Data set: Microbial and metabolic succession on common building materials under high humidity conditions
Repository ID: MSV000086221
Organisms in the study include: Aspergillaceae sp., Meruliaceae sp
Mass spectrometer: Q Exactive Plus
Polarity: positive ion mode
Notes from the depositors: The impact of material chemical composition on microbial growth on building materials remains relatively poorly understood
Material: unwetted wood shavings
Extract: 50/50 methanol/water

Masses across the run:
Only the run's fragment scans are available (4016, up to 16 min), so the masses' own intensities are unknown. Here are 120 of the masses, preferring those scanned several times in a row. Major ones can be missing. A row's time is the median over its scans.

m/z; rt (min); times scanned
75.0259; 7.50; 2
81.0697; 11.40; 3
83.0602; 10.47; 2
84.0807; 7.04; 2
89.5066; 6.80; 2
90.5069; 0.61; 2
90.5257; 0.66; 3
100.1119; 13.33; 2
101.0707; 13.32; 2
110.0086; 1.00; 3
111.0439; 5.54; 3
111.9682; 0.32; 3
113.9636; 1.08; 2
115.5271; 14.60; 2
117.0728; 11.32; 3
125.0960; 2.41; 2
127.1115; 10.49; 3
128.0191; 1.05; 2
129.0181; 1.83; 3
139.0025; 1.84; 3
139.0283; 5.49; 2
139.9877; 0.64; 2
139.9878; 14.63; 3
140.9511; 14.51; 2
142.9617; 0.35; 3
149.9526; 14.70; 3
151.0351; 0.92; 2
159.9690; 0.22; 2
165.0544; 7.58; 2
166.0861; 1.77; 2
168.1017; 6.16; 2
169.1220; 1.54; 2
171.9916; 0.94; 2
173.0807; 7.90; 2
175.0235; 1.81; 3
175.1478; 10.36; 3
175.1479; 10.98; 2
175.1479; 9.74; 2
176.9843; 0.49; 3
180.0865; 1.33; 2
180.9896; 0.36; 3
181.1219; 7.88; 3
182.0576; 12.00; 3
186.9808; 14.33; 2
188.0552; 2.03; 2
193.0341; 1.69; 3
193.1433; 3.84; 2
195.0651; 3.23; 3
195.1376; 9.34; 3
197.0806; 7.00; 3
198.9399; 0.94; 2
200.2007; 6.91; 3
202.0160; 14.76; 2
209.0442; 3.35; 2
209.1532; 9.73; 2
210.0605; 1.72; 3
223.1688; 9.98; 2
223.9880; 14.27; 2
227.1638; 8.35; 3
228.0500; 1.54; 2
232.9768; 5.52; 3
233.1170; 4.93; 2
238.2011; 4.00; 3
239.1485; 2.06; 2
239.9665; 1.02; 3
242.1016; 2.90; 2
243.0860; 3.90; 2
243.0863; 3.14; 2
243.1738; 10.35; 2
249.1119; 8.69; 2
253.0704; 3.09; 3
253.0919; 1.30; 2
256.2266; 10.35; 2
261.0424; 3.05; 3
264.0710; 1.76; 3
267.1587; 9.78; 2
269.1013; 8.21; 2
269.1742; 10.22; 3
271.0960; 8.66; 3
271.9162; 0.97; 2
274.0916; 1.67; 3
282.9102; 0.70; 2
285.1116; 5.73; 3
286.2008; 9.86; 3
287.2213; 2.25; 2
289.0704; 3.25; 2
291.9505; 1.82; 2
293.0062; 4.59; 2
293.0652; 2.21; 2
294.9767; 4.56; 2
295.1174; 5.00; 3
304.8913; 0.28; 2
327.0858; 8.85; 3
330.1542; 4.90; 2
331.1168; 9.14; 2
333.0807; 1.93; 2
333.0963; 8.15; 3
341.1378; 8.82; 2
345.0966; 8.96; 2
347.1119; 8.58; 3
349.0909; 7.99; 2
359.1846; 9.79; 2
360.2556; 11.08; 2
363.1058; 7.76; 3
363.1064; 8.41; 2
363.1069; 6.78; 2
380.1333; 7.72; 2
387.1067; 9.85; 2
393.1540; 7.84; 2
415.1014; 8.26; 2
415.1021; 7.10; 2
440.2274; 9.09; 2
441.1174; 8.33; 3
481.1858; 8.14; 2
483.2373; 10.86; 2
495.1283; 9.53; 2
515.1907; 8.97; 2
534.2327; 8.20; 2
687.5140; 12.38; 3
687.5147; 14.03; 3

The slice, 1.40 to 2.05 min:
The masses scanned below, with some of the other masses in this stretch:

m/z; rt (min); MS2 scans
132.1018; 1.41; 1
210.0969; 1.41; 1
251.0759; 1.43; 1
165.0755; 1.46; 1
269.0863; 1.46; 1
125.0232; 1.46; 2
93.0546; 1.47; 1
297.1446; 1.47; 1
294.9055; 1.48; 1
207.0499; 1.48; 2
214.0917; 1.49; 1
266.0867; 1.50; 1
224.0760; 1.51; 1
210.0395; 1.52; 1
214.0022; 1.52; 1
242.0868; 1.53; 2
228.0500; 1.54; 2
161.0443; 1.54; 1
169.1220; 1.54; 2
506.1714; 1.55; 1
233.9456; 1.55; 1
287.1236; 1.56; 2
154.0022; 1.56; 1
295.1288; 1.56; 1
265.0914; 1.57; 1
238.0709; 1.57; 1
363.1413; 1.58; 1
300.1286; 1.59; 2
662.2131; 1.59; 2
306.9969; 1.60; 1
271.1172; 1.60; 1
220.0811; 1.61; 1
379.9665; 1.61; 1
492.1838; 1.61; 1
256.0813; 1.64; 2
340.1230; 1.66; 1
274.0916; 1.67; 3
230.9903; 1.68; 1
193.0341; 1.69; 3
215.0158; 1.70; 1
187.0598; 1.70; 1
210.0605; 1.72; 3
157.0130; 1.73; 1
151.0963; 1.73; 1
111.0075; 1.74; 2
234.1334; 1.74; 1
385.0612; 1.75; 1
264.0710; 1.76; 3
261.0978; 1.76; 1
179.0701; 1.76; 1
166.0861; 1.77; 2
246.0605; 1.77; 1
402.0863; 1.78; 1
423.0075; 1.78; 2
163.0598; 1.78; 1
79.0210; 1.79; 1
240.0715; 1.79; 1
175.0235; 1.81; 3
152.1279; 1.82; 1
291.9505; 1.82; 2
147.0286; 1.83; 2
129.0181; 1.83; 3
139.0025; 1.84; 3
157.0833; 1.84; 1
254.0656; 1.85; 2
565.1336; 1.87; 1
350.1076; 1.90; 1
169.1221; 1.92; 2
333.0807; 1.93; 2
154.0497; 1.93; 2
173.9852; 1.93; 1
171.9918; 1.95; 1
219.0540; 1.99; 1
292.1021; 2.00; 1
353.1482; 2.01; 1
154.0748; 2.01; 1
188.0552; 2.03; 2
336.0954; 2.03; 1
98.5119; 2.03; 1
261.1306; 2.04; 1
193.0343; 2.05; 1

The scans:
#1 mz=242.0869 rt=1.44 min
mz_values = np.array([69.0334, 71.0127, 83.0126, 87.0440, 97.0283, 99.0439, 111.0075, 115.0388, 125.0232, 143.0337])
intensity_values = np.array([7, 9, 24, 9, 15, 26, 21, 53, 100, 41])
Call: Likely formula C7H12O8 ([M+NH4]+, ion C7H16NO8+).
Annotated peaks:
- 69.0334: C4H5O+
- 71.0127: C3H3O2+
- 83.0126: C4H3O2+
- 87.0440: C4H7O2+
- 97.0283: C5H5O2+
- 99.0439: C5H7O2+
- 111.0075: C5H3O3+
- 115.0388: C5H7O3+
- 125.0232: C6H5O3+
- 143.0337: C6H7O4+

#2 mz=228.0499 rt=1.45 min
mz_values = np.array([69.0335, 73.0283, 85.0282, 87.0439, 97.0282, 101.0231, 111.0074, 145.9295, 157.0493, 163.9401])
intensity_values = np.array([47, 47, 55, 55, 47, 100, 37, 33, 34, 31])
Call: Ion formula C9H10NO6+; adduct and structure open.
Annotated peaks:
- 69.0335: C4H5O+
- 73.0283: C3H5O2+
- 85.0282: C4H5O2+
- 87.0439: C4H7O2+
- 97.0282: C5H5O2+
- 101.0231: C4H5O3+
- 111.0074: C5H3O3+
- 157.0493: C7H9O4+ loss of C2HNO2

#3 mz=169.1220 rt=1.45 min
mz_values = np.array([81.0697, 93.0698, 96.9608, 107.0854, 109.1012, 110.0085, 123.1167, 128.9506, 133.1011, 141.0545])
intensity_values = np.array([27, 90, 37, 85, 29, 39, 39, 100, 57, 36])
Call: Likely formula C10H16O2 ([M+H]+, ion C10H17O2+).
Annotated peaks:
- 81.0697: C6H9+ loss of C4H8O2
- 93.0698: C7H9+ loss of C3H8O2
- 107.0854: C8H11+ loss of C2H6O2
- 109.1012: C8H13+ loss of C2H4O2
- 123.1167: C9H15+ loss of CH2O2
- 133.1011: C10H13+ loss of 2 H2O

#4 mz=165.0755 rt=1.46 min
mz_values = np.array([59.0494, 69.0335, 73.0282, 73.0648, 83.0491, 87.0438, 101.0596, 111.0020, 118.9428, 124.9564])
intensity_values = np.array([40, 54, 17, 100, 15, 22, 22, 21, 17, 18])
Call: Likely formula C6H12O5 ([M+H]+, ion C6H13O5+).
Annotated peaks:
- 59.0494: C3H7O+
- 69.0335: C4H5O+
- 73.0282: C3H5O2+ loss of C3H8O3
- 73.0648: C4H9O+ loss of C2H4O4
- 83.0491: C5H7O+
- 87.0438: C4H7O2+ loss of C2H6O3
- 101.0596: C5H9O2+ loss of CH2O2 + H2O
Possible structures for C6H12O5 [M+H]+ (probability):
- 2-o-methylxylose, COC(C=O)C(O)C(O)CO 0.04
- 3,3,4-trihydroxy-2-methoxypentanal, COC(C=O)C(O)(O)C(C)O 0.03
- 3-O-Methyl-xylose, COC(C(O)C=O)C(O)CO 0.03
- COC(C(=O)O)C(O)C(C)O (in silico) 0.03
- something else 0.87

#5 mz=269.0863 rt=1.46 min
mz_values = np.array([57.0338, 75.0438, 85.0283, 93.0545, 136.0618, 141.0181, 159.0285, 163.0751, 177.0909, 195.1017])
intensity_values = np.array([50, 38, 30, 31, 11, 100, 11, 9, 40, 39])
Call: Likely formula C9H16O9 ([M+H]+, ion C9H17O9+).
Annotated peaks:
- 57.0338: C3H5O+
- 75.0438: C3H7O2+
- 85.0283: C4H5O2+
- 93.0545: C3H9O3+
- 141.0181: C6H5O4+
- 159.0285: C6H7O5+
Possible structures for C9H16O9 [M+H]+ (probability):
- O=C(O)C1OC(OCC(O)CO)C(O)C(O)C1O (in silico) 0.06
- O=C(O)C1OC(OC(CO)CO)C(O)C(O)C1O (in silico) 0.05
- something else 0.89

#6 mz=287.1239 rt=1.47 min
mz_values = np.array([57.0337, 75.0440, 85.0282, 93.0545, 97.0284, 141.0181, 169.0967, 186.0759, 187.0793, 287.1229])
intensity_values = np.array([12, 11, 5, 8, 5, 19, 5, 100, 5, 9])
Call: Likely formula C12H18N2O6 ([M+H]+, ion C12H19N2O6+). Class: Carboxylic acids and derivatives.
Annotated peaks:
- 57.0337: C3H5O+
- 75.0440: C3H7O2+
- 85.0282: C4H5O2+
- 93.0545: C3H9O3+
- 97.0284: C5H5O2+
- 141.0181: C6H5O4+
- 169.0967: C8H13N2O2+
- 186.0759: C8H12NO4+
- 287.1229: C12H19N2O6+ (precursor)
Possible structures (probability):
- O=C(O)C1CCN1CCC(C(=O)O)N1CCC1C(=O)O as [M+H]+ (in silico) 0.10
- Deoxymugineic acid (DMA), O=C(O)C(O)CCNC(CCN1CCC1C(=O)O)C(=O)O as [M+H-H2O]+ 0.10
- something else 0.80

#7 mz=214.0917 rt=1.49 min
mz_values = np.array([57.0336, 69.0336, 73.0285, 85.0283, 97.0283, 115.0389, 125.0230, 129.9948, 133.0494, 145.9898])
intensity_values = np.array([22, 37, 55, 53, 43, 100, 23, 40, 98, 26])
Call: Likely formula C6H12O7 ([M+NH4]+, ion C6H16NO7+).
Annotated peaks:
- 57.0336: C3H5O+
- 69.0336: C4H5O+
- 73.0285: C3H5O2+
- 85.0283: C4H5O2+
- 97.0283: C5H5O2+
- 115.0389: C5H7O3+
- 125.0230: C6H5O3+
- 133.0494: C5H9O4+
Possible structures for C6H12O7 [M+NH4]+ (probability):
- Gluconic acid, O=C(O)C(O)C(O)C(O)C(O)CO 0.47
- 1-(dioxiran-3-yl)pentane-1,2,3,4,5-pentol, OCC(O)C(O)C(O)C(O)C1OO1 0.07
- 2,3,4,4,5-pentahydroxyhexanoic acid, CC(O)C(O)(O)C(O)C(O)C(=O)O 0.06
- 2,3,4,4,6-pentahydroxyhexanoic acid, O=C(O)C(O)C(O)C(O)(O)CCO 0.06
- something else 0.34

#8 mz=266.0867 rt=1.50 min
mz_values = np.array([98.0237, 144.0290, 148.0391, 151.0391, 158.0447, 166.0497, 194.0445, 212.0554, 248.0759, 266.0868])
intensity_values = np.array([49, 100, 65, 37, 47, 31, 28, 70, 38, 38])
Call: Likely formula C9H15NO8 ([M+H]+, ion C9H16NO8+).
Annotated peaks:
- 98.0237: C4H4NO2+
- 144.0290: C5H6NO4+
- 148.0391: C8H6NO2+
- 151.0391: C8H7O3+
- 158.0447: C6H8NO4+
- 166.0497: C8H8NO3+
- 194.0445: C9H8NO4+
- 212.0554: C9H10NO5+ loss of 3 H2O
- 248.0759: C9H14NO7+ loss of H2O
- 266.0868: C9H16NO8+ (precursor)

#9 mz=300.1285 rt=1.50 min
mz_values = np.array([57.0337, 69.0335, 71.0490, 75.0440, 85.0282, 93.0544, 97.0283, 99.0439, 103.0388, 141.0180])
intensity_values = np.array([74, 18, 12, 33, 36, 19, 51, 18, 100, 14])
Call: Likely formula C10H18O9 ([M+NH4]+, ion C10H22NO9+).
Annotated peaks:
- 57.0337: C3H5O+
- 69.0335: C4H5O+
- 71.0490: C4H7O+
- 75.0440: C3H7O2+
- 85.0282: C4H5O2+
- 93.0544: C3H9O3+
- 97.0283: C5H5O2+
- 99.0439: C5H7O2+
- 103.0388: C4H7O3+
- 141.0180: C6H5O4+

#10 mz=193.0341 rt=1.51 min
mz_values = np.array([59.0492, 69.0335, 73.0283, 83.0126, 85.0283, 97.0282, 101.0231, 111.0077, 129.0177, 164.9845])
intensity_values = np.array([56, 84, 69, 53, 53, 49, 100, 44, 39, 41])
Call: Ion formula C6H9O7+; adduct and structure open.
Annotated peaks:
- 59.0492: C3H7O+
- 69.0335: C4H5O+
- 73.0283: C3H5O2+
- 83.0126: C4H3O2+
- 85.0283: C4H5O2+
- 97.0282: C5H5O2+ loss of CH4O5
- 101.0231: C4H5O3+ loss of C2H4O4
- 111.0077: C5H3O3+
- 129.0177: C5H5O4+ loss of CH2O2 + H2O
Possible structures for C6H8O7 [M+H]+ (probability):
- Glucaro-1,4-lactone, O=C1OC(C(O)C(=O)O)C(O)C1O 0.32
- 2,3,4-trihydroxy-4-[(2R)-3-oxooxiran-2-yl]butanoic acid, O=C(O)C(O)C(O)C(O)C1OC1=O 0.06
- something else 0.62

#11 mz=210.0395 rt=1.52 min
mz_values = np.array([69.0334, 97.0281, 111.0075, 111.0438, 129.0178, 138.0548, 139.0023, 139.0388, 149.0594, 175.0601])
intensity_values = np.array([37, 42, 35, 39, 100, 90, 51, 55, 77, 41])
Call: Ion formula C9H8NO5+; adduct and structure open. This ion alone may not settle the call.
Annotated peaks:
- 69.0334: C4H5O+
- 97.0281: C5H5O2+
- 111.0075: C5H3O3+ loss of C4H5NO2
- 111.0438: C6H7O2+ loss of C3HNO3
- 129.0178: C5H5O4+ loss of C4H3NO
- 138.0548: C7H8NO2+ loss of C2O3
- 139.0388: C7H7O3+ loss of C2HNO2

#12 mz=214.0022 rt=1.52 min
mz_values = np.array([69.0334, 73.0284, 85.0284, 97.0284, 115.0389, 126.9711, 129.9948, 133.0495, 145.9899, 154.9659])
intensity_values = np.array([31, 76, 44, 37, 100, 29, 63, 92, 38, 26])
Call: By mass alone: 97.0284 C5H5O2+, 85.0284 C4H5O2+, 73.0284 C3H5O2+, 69.0334 C4H5O+.

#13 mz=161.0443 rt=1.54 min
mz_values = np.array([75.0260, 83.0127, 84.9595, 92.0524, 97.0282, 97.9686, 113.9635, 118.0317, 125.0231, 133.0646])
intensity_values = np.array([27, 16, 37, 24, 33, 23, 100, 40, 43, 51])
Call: Ion formula C6H9O5+; adduct and structure open. Some main peaks are unassigned, so the spectrum may be mixed.

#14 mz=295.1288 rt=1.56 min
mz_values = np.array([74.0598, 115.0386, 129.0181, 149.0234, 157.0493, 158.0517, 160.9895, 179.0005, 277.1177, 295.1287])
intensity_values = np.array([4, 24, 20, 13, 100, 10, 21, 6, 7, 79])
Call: By mass alone: 157.0493 C7H9O4+, 129.0181 C5H5O4+, 115.0386 C5H7O3+. Formula candidates: C14H19N2O5+, score 0.42.

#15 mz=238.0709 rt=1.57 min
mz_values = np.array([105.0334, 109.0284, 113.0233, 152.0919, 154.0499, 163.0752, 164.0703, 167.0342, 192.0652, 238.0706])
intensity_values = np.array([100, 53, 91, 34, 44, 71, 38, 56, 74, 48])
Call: Ion formula probably C11H12NO5+. This scan alone may not settle the call.
Annotated peaks:
- 105.0334: C7H5O+
- 109.0284: C6H5O2+
- 113.0233: C5H5O3+
- 154.0499: C7H8NO3+ loss of C4H4O2
- 163.0752: C10H11O2+ loss of CHNO3
- 164.0703: C9H10NO2+ loss of C2H2O3
- 167.0342: C8H7O4+ loss of C3H5NO
- 192.0652: C10H10NO3+ loss of CH2O2
- 238.0706: C11H12NO5+ (precursor)

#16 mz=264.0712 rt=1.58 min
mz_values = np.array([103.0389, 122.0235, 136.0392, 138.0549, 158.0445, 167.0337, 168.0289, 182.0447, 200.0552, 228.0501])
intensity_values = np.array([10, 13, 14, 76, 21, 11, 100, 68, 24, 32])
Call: Likely formula C9H13NO8 ([M+H]+, ion C9H14NO8+). Class: Carboxylic acids and derivatives.
Annotated peaks:
- 103.0389: C4H7O3+
- 122.0235: C6H4NO2+
- 136.0392: C7H6NO2+
- 138.0549: C7H8NO2+
- 158.0445: C6H8NO4+
- 167.0337: C8H7O4+
- 168.0289: C7H6NO4+
- 182.0447: C8H8NO4+
- 200.0552: C8H10NO5+ loss of CH2O2 + H2O
- 228.0501: C9H10NO6+ loss of 2 H2O

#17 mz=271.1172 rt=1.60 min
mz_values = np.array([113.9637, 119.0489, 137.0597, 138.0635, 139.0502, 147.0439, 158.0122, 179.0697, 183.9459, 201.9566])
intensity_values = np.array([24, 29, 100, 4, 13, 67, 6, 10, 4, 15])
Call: Likely formula C13H18O6 ([M+H]+, ion C13H19O6+).
Annotated peaks:
- 119.0489: C8H7O+
- 137.0597: C8H9O2+
- 147.0439: C9H7O2+
- 179.0697: C10H11O3+ loss of C3H8O3

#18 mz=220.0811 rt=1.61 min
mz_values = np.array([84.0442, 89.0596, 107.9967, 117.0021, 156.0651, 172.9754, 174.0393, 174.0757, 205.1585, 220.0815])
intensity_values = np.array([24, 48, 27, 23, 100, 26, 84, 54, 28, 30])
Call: Ion formula C8H14NO6+; adduct and structure open. Class: Carboxylic acids and derivatives.
Annotated peaks:
- 84.0442: C4H6NO+
- 89.0596: C4H9O2+
- 156.0651: C7H10NO3+ loss of CH2O2 + H2O
- 174.0393: C6H8NO5+ loss of C2H6O
- 174.0757: C7H12NO4+ loss of CH2O2
- 220.0815: C8H14NO6+ (precursor)

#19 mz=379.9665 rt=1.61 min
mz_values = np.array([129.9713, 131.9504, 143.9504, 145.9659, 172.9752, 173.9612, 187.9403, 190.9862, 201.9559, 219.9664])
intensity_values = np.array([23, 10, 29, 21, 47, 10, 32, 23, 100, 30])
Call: Likely inorganic or metal-containing ion.

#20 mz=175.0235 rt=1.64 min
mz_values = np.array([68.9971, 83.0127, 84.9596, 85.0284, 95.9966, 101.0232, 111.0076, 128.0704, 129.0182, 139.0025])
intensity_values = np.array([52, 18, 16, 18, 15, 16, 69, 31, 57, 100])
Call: Ion formula C6H7O6+; adduct and structure open.
Annotated peaks:
- 68.9971: C3HO2+
- 83.0127: C4H3O2+ loss of C2H4O4
- 85.0284: C4H5O2+ loss of C2H2O4
- 101.0232: C4H5O3+ loss of C2H2O3
- 111.0076: C5H3O3+ loss of CH2O2 + H2O
- 129.0182: C5H5O4+ loss of CH2O2
Possible structures (probability):
- Citric acid, O=C(O)CC(O)(CC(=O)O)C(=O)O as [M+H-H2O]+ 0.13
- 3,4-dihydroxyhexa-2,4-dienedioic acid, O=C(O)C=C(O)C(O)=CC(=O)O as [M+H]+ 0.12
- Aconitic acid, O=C(O)C=C(CC(=O)O)C(=O)O as [M+H]+ 0.05
- something else 0.70

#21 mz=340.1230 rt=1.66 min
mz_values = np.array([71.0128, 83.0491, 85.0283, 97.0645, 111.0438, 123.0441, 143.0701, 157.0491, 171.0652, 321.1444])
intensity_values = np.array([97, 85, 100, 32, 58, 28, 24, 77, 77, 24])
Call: Ion formula probably C12H22NO10+.
Annotated peaks:
- 71.0128: C3H3O2+
- 83.0491: C5H7O+
- 85.0283: C4H5O2+
- 97.0645: C6H9O+
- 111.0438: C6H7O2+
- 123.0441: C7H7O2+
- 143.0701: C7H11O3+
- 157.0491: C7H9O4+
- 171.0652: C8H11O4+

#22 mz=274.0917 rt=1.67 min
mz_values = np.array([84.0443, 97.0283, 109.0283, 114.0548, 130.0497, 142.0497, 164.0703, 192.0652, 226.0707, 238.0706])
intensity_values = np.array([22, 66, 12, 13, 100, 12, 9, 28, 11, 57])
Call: Ion formula C11H16NO7+; adduct and structure open. Class: Carboxylic acids and derivatives.
Annotated peaks:
- 84.0443: C4H6NO+
- 97.0283: C5H5O2+
- 109.0283: C6H5O2+
- 114.0548: C5H8NO2+
- 130.0497: C5H8NO3+
- 142.0497: C6H8NO3+
- 164.0703: C9H10NO2+
- 192.0652: C10H10NO3+
- 226.0707: C10H12NO5+ loss of CH4O2
- 238.0706: C11H12NO5+ loss of 2 H2O
Possible structures for C11H17NO8 [M+H-H2O]+ (probability):
- N-Fructosyl pyroglutamate, O=C(O)C1CCC(=O)N1CC1(O)OC(CO)C(O)C1O 0.12
- O=C(O)C1CCC(=O)N1CC1(O)OCC(O)C(O)C1O 0.07
- O=C(CN1C(=O)CCC1C(=O)O)C(O)C(O)C(O)CO 0.04
- something else 0.77

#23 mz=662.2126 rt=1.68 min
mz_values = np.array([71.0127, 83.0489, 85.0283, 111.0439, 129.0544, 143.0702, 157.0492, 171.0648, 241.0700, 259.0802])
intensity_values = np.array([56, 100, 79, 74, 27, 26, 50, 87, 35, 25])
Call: Likely formula C24H36O20 ([M+NH4]+, ion C24H40NO20+). Class: Organooxygen compounds.
Annotated peaks:
- 71.0127: C3H3O2+
- 83.0489: C5H7O+
- 85.0283: C4H5O2+
- 111.0439: C6H7O2+
- 129.0544: C6H9O3+
- 143.0702: C7H11O3+
- 157.0492: C7H9O4+
- 171.0648: C8H11O4+
- 241.0700: C11H13O6+
- 259.0802: C11H15O7+

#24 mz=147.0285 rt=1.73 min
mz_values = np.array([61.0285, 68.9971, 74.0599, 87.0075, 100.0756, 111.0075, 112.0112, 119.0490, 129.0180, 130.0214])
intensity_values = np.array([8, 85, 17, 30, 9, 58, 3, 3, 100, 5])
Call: Ion formula C5H7O5+; adduct and structure open. Possibly formed in the source.
Annotated peaks:
- 61.0285: C2H5O2+ loss of C3H2O3
- 68.9971: C3HO2+ loss of C2H6O3
- 87.0075: C3H3O3+ loss of C2H4O2
- 111.0075: C5H3O3+ loss of 2 H2O
- 129.0180: C5H5O4+ loss of H2O

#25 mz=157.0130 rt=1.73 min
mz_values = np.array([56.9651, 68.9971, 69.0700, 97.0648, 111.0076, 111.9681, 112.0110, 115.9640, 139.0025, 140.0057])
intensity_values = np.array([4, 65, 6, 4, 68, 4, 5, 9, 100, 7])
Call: Ion formula C6H5O5+; adduct and structure open. Possibly formed in the source.
Annotated peaks:
- 68.9971: C3HO2+ loss of C3H4O3
- 111.0076: C5H3O3+ loss of CH2O2

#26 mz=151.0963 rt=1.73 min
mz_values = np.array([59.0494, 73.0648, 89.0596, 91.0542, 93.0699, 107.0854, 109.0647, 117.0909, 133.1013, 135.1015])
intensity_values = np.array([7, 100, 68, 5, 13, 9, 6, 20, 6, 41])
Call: Likely formula C6H14O4 ([M+H]+, ion C6H15O4+). Class: Organooxygen compounds.
Annotated peaks:
- 59.0494: C3H7O+ loss of C3H8O3
- 73.0648: C4H9O+ loss of C2H6O3
- 89.0596: C4H9O2+ loss of C2H6O2
Possible structures for C6H14O4 [M+H]+ (probability):
- Triethylene glycol, OCCOCCOCCO 0.37
- 1-ethoxy-2-(2-hydroperoxyethoxy)ethane, CCOCCOCCOO 0.13
- something else 0.50

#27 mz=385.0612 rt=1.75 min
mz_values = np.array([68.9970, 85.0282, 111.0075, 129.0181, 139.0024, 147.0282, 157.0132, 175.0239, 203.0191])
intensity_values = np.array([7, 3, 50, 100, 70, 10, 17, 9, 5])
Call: Ion formula C12H17O14+; adduct and structure open. Class: Carboxylic acids and derivatives.
Annotated peaks:
- 68.9970: C3HO2+
- 111.0075: C5H3O3+
- 129.0181: C5H5O4+
- 147.0282: C5H7O5+
- 157.0132: C6H5O5+
- 175.0239: C6H7O6+
- 203.0191: C7H7O7+

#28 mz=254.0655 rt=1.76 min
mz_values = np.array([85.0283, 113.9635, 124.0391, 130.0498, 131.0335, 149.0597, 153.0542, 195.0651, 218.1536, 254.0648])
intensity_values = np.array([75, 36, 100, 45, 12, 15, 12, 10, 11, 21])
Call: Ion formula C11H12NO6+; adduct and structure open.
Annotated peaks:
- 85.0283: C4H5O2+
- 124.0391: C6H6NO2+
- 130.0498: C5H8NO3+
- 131.0335: C5H7O4+
- 149.0597: C9H9O2+
- 153.0542: C8H9O3+
- 195.0651: C10H11O4+ loss of CHNO2
- 254.0648: C11H12NO6+ (precursor)
Possible structures for C11H12NO6 [M]+ (probability):
- O=C(O)CCC(C(=O)O)[n+]1cccc(C(=O)O)c1 (in silico) 0.09
- O=C(O)CCC(C(=O)O)[n+]1ccc(C(=O)O)cc1 (in silico) 0.06
- something else 0.85

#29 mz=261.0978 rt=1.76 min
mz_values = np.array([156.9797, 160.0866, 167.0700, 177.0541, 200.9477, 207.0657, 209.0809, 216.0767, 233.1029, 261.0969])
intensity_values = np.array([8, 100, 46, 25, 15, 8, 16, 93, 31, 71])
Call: Likely formula C12H12N4O3 ([M+H]+, ion C12H13N4O3+).
Annotated peaks:
- 160.0866: C9H10N3+
- 167.0700: C9H11O3+ loss of C3H2N4
- 177.0541: C10H9O3+ loss of C2H4N4
- 207.0657: C12H7N4+ loss of 3 H2O
- 216.0767: C11H10N3O2+ loss of CH3NO
- 233.1029: C11H13N4O2+ loss of CO
- 261.0969: C12H13N4O3+ (precursor)

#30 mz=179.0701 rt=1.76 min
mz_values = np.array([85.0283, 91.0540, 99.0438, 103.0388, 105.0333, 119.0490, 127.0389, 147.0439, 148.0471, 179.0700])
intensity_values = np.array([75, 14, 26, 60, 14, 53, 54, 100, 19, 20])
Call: Ion formula C10H11O3+; adduct and structure open.
Annotated peaks:
- 85.0283: C4H5O2+ loss of C6H6O
- 91.0540: C7H7+ loss of C3H4O3
- 99.0438: C5H7O2+ loss of C5H4O
- 103.0388: C4H7O3+ loss of C6H4
- 105.0333: C7H5O+ loss of C3H6O2
- 119.0490: C8H7O+ loss of C2H4O2
- 127.0389: C6H7O3+ loss of C4H4
- 147.0439: C9H7O2+ loss of CH4O
- 179.0700: C10H11O3+ (precursor)

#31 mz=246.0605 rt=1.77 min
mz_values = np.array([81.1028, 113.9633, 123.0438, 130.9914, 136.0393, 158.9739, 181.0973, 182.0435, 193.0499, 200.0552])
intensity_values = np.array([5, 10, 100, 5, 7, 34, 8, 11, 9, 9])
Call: Ion formula C9H12NO7+; adduct and structure open. This ion alone may not settle the call.
Annotated peaks:
- 123.0438: C7H7O2+
- 136.0393: C7H6NO2+
- 182.0435: C8H8NO4+ loss of CH2O2 + H2O
- 200.0552: C8H10NO5+ loss of CH2O2

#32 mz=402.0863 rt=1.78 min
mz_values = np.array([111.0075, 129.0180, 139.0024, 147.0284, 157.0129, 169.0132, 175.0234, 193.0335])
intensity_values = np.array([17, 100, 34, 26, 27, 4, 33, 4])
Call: Likely formula C12H16O14 ([M+NH4]+, ion C12H20NO14+). Class: Carboxylic acids and derivatives.
Annotated peaks:
- 111.0075: C5H3O3+
- 129.0180: C5H5O4+
- 147.0284: C5H7O5+
- 157.0129: C6H5O5+
- 175.0234: C6H7O6+

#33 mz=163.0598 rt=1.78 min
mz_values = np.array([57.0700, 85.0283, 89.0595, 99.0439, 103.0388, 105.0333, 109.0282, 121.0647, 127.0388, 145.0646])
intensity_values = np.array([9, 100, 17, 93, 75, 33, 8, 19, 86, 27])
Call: Ion formula C6H11O5+; adduct and structure open.
Annotated peaks:
- 57.0700: C4H9+
- 85.0283: C4H5O2+ loss of C2H6O3
- 89.0595: C4H9O2+ loss of C2H2O3
- 99.0439: C5H7O2+ loss of CH2O2 + H2O
- 103.0388: C4H7O3+ loss of C2H4O2
- 109.0282: C6H5O2+ loss of 3 H2O
- 127.0388: C6H7O3+ loss of 2 H2O

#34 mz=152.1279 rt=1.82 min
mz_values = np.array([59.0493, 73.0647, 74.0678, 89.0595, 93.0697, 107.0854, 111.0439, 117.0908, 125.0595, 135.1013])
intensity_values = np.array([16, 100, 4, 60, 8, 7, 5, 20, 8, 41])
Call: Tentatively 2-(2-Ethoxyethoxy)ethanol, CCOCCOCCO (C6H14O3, [M+NH4]+). Class: Organooxygen compounds.
Annotated peaks:
- 59.0493: C3H7O+
- 73.0647: C4H9O+
- 89.0595: C4H9O2+
- 117.0908: C6H13O2+ loss of H2O + NH3
- 135.1013: C6H15O3+ loss of NH3
Possible structures for C6H14O3 [M+NH4]+ (probability):
- 2-(2-Ethoxyethoxy)ethanol, CCOCCOCCO 0.54
- something else 0.46

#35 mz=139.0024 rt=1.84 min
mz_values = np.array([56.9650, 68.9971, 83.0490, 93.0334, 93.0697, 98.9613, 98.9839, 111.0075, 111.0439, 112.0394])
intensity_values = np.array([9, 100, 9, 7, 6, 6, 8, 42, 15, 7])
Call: Ion formula C6H3O4+; adduct and structure open. This scan alone may not settle the call.
Annotated peaks:
- 68.9971: C3HO2+ loss of C3H2O2
- 111.0075: C5H3O3+ loss of CO
Possible structures for C6H4O5 [M+H-H2O]+ (probability):
- 4-hydroxy-6-oxopyran-3-carboxylic acid, O=C(O)c1coc(=O)cc1O 0.13
- 2-hydroxy-6-oxopyran-4-carboxylic acid, O=C(O)c1cc(O)oc(=O)c1 0.08
- 4-hydroxy-6-oxopyran-2-carboxylic acid, O=C(O)c1cc(O)cc(=O)o1 0.07
- something else 0.72

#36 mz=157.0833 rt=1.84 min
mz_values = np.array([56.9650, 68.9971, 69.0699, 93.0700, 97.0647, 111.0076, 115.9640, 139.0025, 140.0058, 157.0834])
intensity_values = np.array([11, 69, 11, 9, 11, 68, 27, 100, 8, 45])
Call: Ion formula probably C6H14NaO3+. This scan alone may not settle the call. Some main peaks are unassigned, so the spectrum may be mixed.

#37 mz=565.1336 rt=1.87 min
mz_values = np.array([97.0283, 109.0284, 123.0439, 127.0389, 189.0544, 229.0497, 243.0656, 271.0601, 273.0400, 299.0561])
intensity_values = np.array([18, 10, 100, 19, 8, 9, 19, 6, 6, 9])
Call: Ion formula probably C29H25O12+.
Annotated peaks:
- 97.0283: C5H5O2+
- 109.0284: C6H5O2+
- 123.0439: C7H7O2+
- 127.0389: C6H7O3+
- 189.0544: C11H9O3+
- 229.0497: C13H9O4+
- 243.0656: C14H11O4+
- 271.0601: C15H11O5+

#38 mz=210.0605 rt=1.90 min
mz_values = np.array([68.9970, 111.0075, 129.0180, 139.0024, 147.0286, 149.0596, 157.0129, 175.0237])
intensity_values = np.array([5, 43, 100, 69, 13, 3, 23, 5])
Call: Level 2: Citric acid | C6H8O7 | [M+NH4]+ | O=C(O)CC(O)(CC(=O)O)C(=O)O. Class: Organic acids and derivatives / Carboxylic acids and derivatives.
Annotated peaks:
- 68.9970: C3HO2+
- 111.0075: C5H3O3+
- 129.0180: C5H5O4+
- 147.0286: C5H7O5+ loss of CH5NO2
- 157.0129: C6H5O5+ loss of 2 H2O + NH3
- 175.0237: C6H7O6+ loss of H2O + NH3

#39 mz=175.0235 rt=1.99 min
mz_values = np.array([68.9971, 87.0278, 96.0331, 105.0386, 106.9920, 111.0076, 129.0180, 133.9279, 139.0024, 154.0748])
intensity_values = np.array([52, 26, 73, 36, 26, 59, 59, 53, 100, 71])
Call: Likely formula C6H6O6 ([M+H]+, ion C6H7O6+).

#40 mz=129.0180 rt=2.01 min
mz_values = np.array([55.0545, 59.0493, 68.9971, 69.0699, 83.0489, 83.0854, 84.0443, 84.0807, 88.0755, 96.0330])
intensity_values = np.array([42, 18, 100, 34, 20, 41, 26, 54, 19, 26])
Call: Neutral losses: C2H4O2 to 68.9971.

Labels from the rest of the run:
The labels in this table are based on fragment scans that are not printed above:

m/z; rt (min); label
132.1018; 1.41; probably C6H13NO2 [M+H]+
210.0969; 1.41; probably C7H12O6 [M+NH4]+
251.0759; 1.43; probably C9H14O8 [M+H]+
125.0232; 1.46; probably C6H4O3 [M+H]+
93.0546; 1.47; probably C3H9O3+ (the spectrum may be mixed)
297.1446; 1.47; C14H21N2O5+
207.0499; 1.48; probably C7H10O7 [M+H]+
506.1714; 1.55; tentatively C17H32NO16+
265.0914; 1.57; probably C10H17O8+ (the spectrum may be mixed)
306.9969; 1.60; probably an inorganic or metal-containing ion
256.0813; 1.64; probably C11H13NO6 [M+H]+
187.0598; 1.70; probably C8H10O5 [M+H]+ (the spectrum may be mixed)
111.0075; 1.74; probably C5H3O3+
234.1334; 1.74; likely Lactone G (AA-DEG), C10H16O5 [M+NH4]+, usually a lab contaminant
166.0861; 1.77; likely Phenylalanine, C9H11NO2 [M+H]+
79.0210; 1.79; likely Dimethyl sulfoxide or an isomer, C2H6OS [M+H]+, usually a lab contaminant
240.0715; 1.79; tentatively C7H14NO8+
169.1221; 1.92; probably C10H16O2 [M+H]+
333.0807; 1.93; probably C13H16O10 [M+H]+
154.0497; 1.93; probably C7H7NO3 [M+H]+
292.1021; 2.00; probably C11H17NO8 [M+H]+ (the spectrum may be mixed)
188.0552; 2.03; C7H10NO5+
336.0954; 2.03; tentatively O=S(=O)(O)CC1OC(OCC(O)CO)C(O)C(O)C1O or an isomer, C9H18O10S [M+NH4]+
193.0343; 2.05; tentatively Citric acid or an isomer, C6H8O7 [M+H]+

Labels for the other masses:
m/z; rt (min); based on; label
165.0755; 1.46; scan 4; probably C6H12O5 [M+H]+
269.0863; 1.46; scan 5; probably C9H16O9 [M+H]+
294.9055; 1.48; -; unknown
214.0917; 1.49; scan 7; probably C6H12O7 [M+NH4]+
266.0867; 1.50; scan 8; probably C9H15NO8 [M+H]+
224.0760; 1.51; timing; probably [M+NH4]+ of the molecule that gives 207.0499 (C7H10O7)
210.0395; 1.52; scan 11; probably C9H8NO5+
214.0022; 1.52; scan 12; unknown
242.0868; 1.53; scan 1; probably C7H12O8 [M+NH4]+
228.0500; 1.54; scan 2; C9H10NO6+
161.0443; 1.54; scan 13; probably C6H9O5+ (the spectrum may be mixed)
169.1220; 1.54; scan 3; probably C10H16O2 [M+H]+
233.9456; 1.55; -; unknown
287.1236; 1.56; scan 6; probably C12H18N2O6 [M+H]+
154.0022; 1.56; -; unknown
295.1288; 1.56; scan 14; unknown
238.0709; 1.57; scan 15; tentatively C11H12NO5+
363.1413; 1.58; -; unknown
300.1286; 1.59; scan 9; probably C10H18O9 [M+NH4]+
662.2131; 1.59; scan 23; probably C24H36O20 [M+NH4]+
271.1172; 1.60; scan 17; probably C13H18O6 [M+H]+
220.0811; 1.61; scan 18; C8H14NO6+
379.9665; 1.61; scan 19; probably an inorganic or metal-containing ion
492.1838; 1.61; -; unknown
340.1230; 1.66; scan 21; tentatively C12H22NO10+
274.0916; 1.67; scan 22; C11H16NO7+
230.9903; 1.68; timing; probably [M+K]+ of the molecule that gives 210.0605 (putatively Citric acid)
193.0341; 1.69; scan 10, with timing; probably [M+H]+ of the molecule that gives 210.0605 (putatively Citric acid)
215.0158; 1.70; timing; probably [M+Na]+ of the molecule that gives 210.0605 (putatively Citric acid)
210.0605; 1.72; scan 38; putatively Citric acid, C6H8O7 [M+NH4]+
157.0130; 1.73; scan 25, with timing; probably [M+H-2H2O]+ of the molecule that gives 210.0605 (putatively Citric acid)
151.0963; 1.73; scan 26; probably C6H14O4 [M+H]+
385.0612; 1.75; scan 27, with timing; probably [2M+H]+ of the molecule that gives 210.0605 (putatively Citric acid)
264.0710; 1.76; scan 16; probably C9H13NO8 [M+H]+
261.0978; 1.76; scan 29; probably C12H12N4O3 [M+H]+
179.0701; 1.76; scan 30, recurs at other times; C10H11O3+ (perhaps background, or a peak's tail)
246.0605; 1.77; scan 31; probably C9H12NO7+
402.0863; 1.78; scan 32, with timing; probably [2M+NH4]+ of the molecule that gives 210.0605 (putatively Citric acid)
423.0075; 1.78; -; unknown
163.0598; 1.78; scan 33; C6H11O5+
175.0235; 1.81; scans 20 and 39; probably C6H6O6 [M+H]+
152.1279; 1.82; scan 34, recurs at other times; tentatively 2-(2-Ethoxyethoxy)ethanol, C6H14O3 [M+NH4]+, usually a lab contaminant (perhaps background, or a peak's tail)
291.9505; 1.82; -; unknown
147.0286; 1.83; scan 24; C5H7O5+
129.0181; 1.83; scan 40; unknown
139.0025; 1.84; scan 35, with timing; probably [M+H-2H2O]+ of the molecule that gives 175.0235 (C6H6O6)
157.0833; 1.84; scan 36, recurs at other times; tentatively C6H14NaO3+ (the spectrum may be mixed) (perhaps background, or a peak's tail)
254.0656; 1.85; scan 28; C11H12NO6+
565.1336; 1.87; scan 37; tentatively C29H25O12+
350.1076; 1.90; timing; probably [M+NH4]+ of the molecule that gives 333.0807 (C13H16O10)
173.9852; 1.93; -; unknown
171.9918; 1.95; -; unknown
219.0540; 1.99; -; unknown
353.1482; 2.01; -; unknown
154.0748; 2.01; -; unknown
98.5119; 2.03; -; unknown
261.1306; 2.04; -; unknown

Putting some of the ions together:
- At 1.48 min, 2 masses probably come from one molecule, C7H10O7: 207.0499 [M+H]+ and 224.0760 [M+NH4]+.
- At 1.72 min, 7 masses probably come from one molecule, putatively Citric acid (C6H8O7): 210.0605 [M+NH4]+, 193.0341 [M+H]+, 215.0158 [M+Na]+, 230.9903 [M+K]+, 157.0130 [M+H-2H2O]+, 385.0612 [2M+H]+ and 402.0863 [2M+NH4]+.
- At 1.81 min, 2 masses probably come from one molecule, C6H6O6: 175.0235 [M+H]+ and 139.0025 [M+H-2H2O]+.
- At 1.93 min, 2 masses probably come from one molecule, C13H16O10: 333.0807 [M+H]+ and 350.1076 [M+NH4]+.